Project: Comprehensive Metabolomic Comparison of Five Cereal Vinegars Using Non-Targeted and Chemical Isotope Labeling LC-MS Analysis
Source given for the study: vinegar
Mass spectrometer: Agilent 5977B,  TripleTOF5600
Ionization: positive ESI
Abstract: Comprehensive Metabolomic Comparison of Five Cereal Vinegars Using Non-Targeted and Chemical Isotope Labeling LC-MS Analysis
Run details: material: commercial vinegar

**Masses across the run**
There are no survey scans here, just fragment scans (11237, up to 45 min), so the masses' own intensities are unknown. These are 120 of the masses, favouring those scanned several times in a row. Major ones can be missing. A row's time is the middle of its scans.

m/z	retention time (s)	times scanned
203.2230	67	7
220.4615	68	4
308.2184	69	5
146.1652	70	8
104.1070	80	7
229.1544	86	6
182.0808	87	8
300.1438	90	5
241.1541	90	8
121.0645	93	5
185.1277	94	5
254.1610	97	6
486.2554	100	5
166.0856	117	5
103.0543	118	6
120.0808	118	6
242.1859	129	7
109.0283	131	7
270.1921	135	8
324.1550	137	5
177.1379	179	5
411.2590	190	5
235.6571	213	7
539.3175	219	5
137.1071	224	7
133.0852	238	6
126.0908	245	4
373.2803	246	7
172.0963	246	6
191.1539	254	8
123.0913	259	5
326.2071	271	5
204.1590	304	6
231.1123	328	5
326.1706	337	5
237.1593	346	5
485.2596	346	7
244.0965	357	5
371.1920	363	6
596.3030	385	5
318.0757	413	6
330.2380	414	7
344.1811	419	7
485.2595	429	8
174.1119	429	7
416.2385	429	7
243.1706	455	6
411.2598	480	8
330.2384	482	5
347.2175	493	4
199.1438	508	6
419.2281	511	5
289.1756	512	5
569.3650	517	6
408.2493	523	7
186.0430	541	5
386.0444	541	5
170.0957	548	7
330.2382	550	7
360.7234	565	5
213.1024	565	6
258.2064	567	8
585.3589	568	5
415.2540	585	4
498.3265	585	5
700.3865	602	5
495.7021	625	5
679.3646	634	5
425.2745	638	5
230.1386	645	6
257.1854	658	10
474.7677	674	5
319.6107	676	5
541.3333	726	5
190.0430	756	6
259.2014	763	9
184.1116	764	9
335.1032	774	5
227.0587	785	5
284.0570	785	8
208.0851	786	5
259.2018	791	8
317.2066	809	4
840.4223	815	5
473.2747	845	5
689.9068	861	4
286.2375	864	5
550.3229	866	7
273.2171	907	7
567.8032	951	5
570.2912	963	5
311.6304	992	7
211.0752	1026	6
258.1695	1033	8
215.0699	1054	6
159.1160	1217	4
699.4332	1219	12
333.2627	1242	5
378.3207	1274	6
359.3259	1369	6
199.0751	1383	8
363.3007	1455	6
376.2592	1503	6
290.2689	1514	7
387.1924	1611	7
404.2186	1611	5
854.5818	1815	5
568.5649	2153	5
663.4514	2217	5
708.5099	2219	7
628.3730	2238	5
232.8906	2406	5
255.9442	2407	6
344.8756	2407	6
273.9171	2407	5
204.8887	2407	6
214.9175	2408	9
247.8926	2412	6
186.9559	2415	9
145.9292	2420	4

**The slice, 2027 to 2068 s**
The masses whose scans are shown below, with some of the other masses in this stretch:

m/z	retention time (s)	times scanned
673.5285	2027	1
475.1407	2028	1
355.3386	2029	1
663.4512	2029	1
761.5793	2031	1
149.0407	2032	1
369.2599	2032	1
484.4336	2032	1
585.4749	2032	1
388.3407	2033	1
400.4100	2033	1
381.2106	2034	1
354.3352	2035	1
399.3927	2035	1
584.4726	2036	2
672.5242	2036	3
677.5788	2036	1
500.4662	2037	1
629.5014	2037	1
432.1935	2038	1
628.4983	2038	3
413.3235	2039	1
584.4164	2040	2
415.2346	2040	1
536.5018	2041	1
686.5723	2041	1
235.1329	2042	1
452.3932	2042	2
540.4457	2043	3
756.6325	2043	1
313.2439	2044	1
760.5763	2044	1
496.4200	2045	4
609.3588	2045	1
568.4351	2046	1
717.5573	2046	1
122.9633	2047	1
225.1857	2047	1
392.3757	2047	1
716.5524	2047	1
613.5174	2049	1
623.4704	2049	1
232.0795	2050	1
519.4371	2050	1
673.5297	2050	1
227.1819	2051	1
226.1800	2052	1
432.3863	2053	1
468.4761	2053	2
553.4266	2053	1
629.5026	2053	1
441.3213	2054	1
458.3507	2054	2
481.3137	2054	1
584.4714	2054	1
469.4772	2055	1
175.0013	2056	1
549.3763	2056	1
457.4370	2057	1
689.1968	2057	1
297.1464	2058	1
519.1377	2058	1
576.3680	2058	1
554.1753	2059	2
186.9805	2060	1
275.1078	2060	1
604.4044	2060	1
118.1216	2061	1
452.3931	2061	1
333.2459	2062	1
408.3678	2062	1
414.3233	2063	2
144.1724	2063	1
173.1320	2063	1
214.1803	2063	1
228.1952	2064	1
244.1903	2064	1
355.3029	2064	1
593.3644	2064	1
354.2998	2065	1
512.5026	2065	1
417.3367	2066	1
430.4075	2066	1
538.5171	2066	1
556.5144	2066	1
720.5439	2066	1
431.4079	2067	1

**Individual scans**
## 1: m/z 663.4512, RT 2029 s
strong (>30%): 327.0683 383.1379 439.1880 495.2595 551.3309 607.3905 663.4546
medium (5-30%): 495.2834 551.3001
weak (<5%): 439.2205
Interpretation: Best ion formula, uncertain: C42H64O4P+. The call may need more than this one scan.

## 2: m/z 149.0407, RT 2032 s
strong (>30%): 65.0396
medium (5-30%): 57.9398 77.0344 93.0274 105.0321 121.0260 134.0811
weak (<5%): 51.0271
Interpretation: Formula candidates: C9H9S+, score 0.54.

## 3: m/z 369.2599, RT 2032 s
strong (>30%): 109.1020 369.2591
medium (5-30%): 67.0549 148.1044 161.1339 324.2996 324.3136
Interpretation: By mass alone: 161.1339 C12H17+, 109.1020 C8H13+, 67.0549 C5H7+.

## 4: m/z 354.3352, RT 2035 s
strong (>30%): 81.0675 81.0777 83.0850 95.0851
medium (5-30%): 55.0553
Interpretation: The ion is C22H44NO2+.
Annotated peaks:
- 55.0553 C4H7+
- 83.0850 C6H11+
- 95.0851 C7H11+

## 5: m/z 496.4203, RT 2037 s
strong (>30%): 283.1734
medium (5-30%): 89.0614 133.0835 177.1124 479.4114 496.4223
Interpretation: Best ion formula, uncertain: C26H58NO7+. The call may need more than this one scan.

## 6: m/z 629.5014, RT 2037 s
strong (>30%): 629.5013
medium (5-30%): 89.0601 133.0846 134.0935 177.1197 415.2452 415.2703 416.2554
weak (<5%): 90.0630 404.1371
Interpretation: Best ion formula, uncertain: C32H70NO10+. The selected precursor is its M+1 isotope peak.

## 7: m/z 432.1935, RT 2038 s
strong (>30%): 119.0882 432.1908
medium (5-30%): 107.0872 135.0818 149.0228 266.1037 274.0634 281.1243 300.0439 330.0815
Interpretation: Formula candidates: C22H30N3O4S+, score 0.24.

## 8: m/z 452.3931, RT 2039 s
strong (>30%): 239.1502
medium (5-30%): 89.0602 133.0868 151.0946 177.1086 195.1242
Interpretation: [M+NH4]+ of C24H50O6; probably CCCCCCCCCCCCCCOCCOCCOCCOCCOCCO or a near isomer. Likely class: Organooxygen compounds.
Annotated peaks:
- 195.1242 C8H19O5+
- 239.1502 C10H23O6+

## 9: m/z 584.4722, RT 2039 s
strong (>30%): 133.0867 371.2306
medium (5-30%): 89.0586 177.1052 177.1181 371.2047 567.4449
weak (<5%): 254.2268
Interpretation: Ion C30H66NO9+, likely [M+NH4]+ of C30H62O9; structure open.
Chance of each structure for C30H62O9 [M+NH4]+:
- CCCCCCCCCCCCCCOCCOCCOCCOCCOCCOCCOCCOCCO (43%)
- CCCCCCCCCCCCC(C)OCCOCCOCCOCCOCCOCCOCCOCCO (in silico) (5%)
- not listed (52%)
Annotated peaks:
- 133.0867 C6H13O3+
- 371.2306 C16H35O9+
- 567.4449 C30H63O9+ loss of NH3

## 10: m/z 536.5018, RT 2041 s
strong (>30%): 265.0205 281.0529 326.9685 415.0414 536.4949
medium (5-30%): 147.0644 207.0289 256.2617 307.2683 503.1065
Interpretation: Reads as siloxane background ion.

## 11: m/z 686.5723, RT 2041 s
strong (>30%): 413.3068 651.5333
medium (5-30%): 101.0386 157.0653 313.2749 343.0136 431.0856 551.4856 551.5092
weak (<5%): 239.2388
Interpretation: diacylglycerol; DG 16:0_24:6; C43H72O5; [M+NH4]+.
Annotated peaks:
- 101.0386 C8H5+
- 157.0653 C11H9O+
- 239.2388 C16H31O+
- 313.2749 C19H37O3+
- 413.3068 C27H41O3+
- 551.4856 C38H63O2+
- 551.5092 C38H65NO+•
- 651.5333 C43H71O4+ loss of H2O + NH3

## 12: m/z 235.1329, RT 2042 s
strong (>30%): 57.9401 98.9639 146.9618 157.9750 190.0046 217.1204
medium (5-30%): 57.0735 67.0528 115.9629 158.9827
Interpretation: Ion C14H19O3+, likely [M+H]+ of C14H18O3; structure open. Some main peaks are unassigned, so the spectrum may be mixed.

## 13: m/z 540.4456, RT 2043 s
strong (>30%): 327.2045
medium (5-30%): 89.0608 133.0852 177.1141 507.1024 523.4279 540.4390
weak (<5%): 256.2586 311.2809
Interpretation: The ion is C28H62NO8+. This scan alone may not settle the call.

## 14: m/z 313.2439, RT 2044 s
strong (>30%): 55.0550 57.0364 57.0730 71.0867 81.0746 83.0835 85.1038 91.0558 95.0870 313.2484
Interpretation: By mass alone: 71.0867 C5H11+, 55.0550 C4H7+.

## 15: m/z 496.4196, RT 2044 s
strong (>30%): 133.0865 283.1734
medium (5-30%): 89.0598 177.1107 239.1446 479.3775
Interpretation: Best ion formula, uncertain: C26H58NO7+. The call may need more than this one scan.

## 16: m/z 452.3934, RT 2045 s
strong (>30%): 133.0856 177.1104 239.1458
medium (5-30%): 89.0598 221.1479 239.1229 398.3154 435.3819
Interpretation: The ion is C24H54NO6+. This scan alone may not settle the call. Some main peaks are unassigned, so the spectrum may be mixed.

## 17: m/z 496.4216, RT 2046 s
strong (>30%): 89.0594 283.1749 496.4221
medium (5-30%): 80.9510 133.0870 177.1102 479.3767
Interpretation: Ion C26H58NO7+, likely [M+NH4]+ of C26H54O7; structure open. Likely class: Organooxygen compounds.
Annotated peaks:
- 283.1749 C12H27O7+
- 496.4221 precursor

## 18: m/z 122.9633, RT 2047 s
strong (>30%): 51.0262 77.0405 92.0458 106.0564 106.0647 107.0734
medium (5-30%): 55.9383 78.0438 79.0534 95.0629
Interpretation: Unknown.

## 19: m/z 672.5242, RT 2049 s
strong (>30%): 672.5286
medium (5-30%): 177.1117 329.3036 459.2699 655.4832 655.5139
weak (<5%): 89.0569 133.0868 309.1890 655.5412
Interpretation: Best ion formula, uncertain: C34H74NO11+. This scan alone may not settle the call.

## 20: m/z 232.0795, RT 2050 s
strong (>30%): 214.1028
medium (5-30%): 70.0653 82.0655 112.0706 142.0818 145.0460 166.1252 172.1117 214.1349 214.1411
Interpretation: By mass alone: 82.0655 C5H8N+, 70.0653 C4H8N+. Often a marker: 70.0653 (proline immonium); isomers are possible.

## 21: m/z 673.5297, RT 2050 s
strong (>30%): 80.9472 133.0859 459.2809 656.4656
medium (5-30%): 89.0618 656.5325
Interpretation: Best ion formula, uncertain: C34H74NO11+. The selected precursor is its M+1 isotope peak.

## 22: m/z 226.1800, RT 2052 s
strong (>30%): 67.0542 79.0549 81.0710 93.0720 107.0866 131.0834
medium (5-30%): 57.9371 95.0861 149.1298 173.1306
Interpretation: By mass alone: 107.0866 C8H11+, 95.0861 C7H11+, 81.0710 C6H9+, 79.0549 C6H7+, 67.0542 C5H7+.

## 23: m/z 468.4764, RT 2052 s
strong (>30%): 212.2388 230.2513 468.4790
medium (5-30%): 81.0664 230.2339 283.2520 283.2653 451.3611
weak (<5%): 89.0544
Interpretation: Ion C30H62NO2+, likely [M+H]+ of C30H61NO2; structure open. Likely class: Fatty Acyls.
Annotated peaks:
- 212.2388 C14H30N+
- 283.2653 C18H35O2+
- 468.4790 precursor

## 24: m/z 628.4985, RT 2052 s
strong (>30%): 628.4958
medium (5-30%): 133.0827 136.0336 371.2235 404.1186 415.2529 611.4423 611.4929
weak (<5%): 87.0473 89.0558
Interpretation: Unassigned.

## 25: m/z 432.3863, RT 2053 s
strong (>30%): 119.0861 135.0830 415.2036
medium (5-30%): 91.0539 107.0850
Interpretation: By mass alone: 119.0861 C9H11+, 107.0850 C8H11+, 91.0539 C7H7+. Often a marker: 91.0539 (benzyl or tropylium); isomers are possible.

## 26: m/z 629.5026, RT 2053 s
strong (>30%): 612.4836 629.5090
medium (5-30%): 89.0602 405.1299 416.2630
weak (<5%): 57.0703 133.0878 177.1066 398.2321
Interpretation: By mass alone: 89.0602 C4H9O2+, 57.0703 C4H9+. Often a marker: 89.0602 (polyethylene glycol unit); isomers are possible.

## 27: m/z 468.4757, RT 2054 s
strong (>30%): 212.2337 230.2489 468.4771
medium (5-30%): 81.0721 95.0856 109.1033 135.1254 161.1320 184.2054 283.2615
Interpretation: Ion C30H62NO2+, likely [M+H]+ of C30H61NO2; structure open.

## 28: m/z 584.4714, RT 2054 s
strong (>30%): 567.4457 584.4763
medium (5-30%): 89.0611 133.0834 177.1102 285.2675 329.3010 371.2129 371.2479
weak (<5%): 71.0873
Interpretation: Ion C30H66NO9+, likely [M+NH4]+ of C30H62O9; structure open. Likely class: Organooxygen compounds. This scan alone may not settle the call.
Chance of each structure for C30H62O9 [M+NH4]+:
- CCCCCCCCCCCCCCOCCOCCOCCOCCOCCOCCOCCOCCO (41%)
- not listed (59%)
Annotated peaks:
- 567.4457 C30H63O9+ loss of NH3
- 584.4763 precursor

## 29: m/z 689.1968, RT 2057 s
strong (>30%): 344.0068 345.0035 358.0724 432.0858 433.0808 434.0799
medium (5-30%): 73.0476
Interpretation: Formula candidates: C23H37N4O20+, score 0.09.

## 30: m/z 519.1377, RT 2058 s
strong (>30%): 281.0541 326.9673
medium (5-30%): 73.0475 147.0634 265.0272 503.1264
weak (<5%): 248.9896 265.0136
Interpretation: Reads as siloxane background ion.

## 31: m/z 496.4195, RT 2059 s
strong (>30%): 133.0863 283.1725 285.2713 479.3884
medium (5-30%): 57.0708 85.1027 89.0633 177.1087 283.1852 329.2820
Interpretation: Best ion formula, uncertain: C26H58NO7+. The call may need more than this one scan.

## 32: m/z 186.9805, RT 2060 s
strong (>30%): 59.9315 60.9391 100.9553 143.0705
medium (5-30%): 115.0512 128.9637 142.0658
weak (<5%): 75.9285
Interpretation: Reads as inorganic or metal-containing ion.

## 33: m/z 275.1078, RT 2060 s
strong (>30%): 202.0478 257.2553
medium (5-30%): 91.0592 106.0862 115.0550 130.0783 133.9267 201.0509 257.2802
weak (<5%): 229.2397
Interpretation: By mass alone: 115.0550 C9H7+, 106.0862 C4H12NO2+.

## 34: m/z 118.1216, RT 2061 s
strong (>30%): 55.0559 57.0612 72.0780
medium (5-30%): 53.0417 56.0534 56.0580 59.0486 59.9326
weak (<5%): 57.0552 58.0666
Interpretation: Precursor loses C3H9N to 59.0486. By mass alone: 59.0486 C3H7O+.

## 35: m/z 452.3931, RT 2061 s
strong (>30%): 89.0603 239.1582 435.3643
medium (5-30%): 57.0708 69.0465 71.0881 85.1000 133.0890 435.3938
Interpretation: Best ion formula, uncertain: C24H54NO6+. The call may need more than this one scan.

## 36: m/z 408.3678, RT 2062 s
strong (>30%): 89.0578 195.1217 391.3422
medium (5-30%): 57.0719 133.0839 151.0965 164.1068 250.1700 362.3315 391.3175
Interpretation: Best ion formula, uncertain: C22H50NO5+. The call may need more than this one scan.
Chance of each structure for C22H46O5 [M+NH4]+:
- 2-[2-[2-(2-tetradecoxyethoxy)ethoxy]ethoxy]ethanol, CCCCCCCCCCCCCCOCCOCCOCCOCCO (16%)
- not listed (84%)
Annotated peaks:
- 151.0965 C6H15O4+
- 195.1217 C8H19O5+
- 391.3422 C22H47O5+ loss of NH3

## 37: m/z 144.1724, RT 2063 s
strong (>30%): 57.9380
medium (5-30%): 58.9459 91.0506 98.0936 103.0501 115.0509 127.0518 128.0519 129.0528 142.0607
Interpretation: No annotation.

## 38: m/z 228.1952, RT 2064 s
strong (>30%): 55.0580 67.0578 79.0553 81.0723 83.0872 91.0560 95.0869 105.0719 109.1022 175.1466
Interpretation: The ion is C13H26NO2+. This scan alone may not settle the call. Some main peaks are unassigned, so the spectrum may be mixed.

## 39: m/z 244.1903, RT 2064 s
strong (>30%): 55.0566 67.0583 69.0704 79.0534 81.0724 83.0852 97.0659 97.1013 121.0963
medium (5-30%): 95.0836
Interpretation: Best ion formula, uncertain: C13H26NO3+. This ion alone may not settle the call. Some main peaks are unassigned, so the spectrum may be mixed.

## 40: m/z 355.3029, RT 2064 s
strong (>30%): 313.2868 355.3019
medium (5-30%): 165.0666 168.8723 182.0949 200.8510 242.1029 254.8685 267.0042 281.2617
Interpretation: Best ion formula, uncertain: C21H40NO3+. The selected precursor is its M+1 isotope peak.

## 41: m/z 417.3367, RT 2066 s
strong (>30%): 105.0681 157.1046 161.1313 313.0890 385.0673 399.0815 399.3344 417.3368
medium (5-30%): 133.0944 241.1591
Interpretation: Best ion formula, uncertain: C27H45O3+. This scan alone may not settle the call.

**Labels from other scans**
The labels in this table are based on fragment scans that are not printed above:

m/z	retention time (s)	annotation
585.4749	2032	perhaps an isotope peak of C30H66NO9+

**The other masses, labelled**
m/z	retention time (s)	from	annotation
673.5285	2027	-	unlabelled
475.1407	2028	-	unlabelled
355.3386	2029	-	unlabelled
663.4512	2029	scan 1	tentatively C42H64O4P+
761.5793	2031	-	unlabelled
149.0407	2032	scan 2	unlabelled
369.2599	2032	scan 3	unlabelled
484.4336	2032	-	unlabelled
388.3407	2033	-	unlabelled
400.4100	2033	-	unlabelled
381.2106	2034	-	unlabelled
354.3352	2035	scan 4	C22H44NO2+
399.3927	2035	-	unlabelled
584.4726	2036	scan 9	probably C30H62O9 [M+NH4]+, in a PEG-type series, so probably a contaminant
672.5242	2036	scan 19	tentatively C34H74NO11+, in a PEG-type series, so probably a contaminant
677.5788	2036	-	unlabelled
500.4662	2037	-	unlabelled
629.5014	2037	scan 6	perhaps an isotope peak of C32H70NO10+
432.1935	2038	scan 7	unlabelled
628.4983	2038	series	likely a PEG-type polymer or detergent, one of a series with steps of C2H4O
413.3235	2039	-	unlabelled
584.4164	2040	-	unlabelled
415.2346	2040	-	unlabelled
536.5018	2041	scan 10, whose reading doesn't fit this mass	unlabelled
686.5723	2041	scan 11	DG 16:0_24:6, C43H72O5 [M+NH4]+
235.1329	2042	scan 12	probably C14H18O3 [M+H]+ (the spectrum may be mixed)
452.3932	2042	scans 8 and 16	likely CCCCCCCCCCCCCCOCCOCCOCCOCCOCCO or an isomer, C24H50O6 [M+NH4]+, usually a lab contaminant
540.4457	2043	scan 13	probably C28H62NO8+, in a PEG-type series, so probably a contaminant
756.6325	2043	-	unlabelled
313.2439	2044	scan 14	unlabelled
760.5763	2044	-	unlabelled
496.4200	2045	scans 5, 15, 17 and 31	probably C26H54O7 [M+NH4]+, in a PEG-type series, so probably a contaminant
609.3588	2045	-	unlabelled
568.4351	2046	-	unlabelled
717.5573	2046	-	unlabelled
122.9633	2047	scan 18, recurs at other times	unlabelled (perhaps background, or a peak's tail)
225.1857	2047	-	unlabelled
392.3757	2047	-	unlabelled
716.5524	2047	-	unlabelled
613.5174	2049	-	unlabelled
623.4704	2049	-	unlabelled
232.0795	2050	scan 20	unlabelled
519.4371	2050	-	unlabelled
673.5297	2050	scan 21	perhaps an isotope peak of C34H74NO11+
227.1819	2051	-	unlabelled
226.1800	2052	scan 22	unlabelled
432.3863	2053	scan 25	unlabelled
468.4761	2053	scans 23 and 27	probably C30H61NO2 [M+H]+
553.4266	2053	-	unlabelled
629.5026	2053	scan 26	unlabelled
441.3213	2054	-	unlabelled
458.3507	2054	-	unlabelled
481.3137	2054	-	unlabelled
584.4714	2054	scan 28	probably C30H62O9 [M+NH4]+
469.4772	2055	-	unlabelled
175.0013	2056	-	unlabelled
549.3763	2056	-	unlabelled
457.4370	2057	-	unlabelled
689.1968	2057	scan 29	unlabelled
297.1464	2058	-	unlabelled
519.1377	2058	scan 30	probably a siloxane background ion
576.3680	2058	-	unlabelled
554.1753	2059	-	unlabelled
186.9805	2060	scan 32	probably an inorganic or metal-containing ion
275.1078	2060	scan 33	unlabelled
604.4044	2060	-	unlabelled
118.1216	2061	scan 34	unlabelled
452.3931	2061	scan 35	tentatively C24H54NO6+
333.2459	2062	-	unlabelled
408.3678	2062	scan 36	tentatively C22H50NO5+
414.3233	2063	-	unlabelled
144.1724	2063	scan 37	unlabelled
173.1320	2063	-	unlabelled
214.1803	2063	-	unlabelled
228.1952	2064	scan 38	probably C13H26NO2+ (the spectrum may be mixed)
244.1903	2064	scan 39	tentatively C13H26NO3+ (the spectrum may be mixed)
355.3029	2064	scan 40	perhaps an isotope peak of C21H40NO3+
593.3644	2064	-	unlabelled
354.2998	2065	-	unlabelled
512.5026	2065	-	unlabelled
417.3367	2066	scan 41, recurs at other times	tentatively C27H45O3+ (perhaps background, or a peak's tail)
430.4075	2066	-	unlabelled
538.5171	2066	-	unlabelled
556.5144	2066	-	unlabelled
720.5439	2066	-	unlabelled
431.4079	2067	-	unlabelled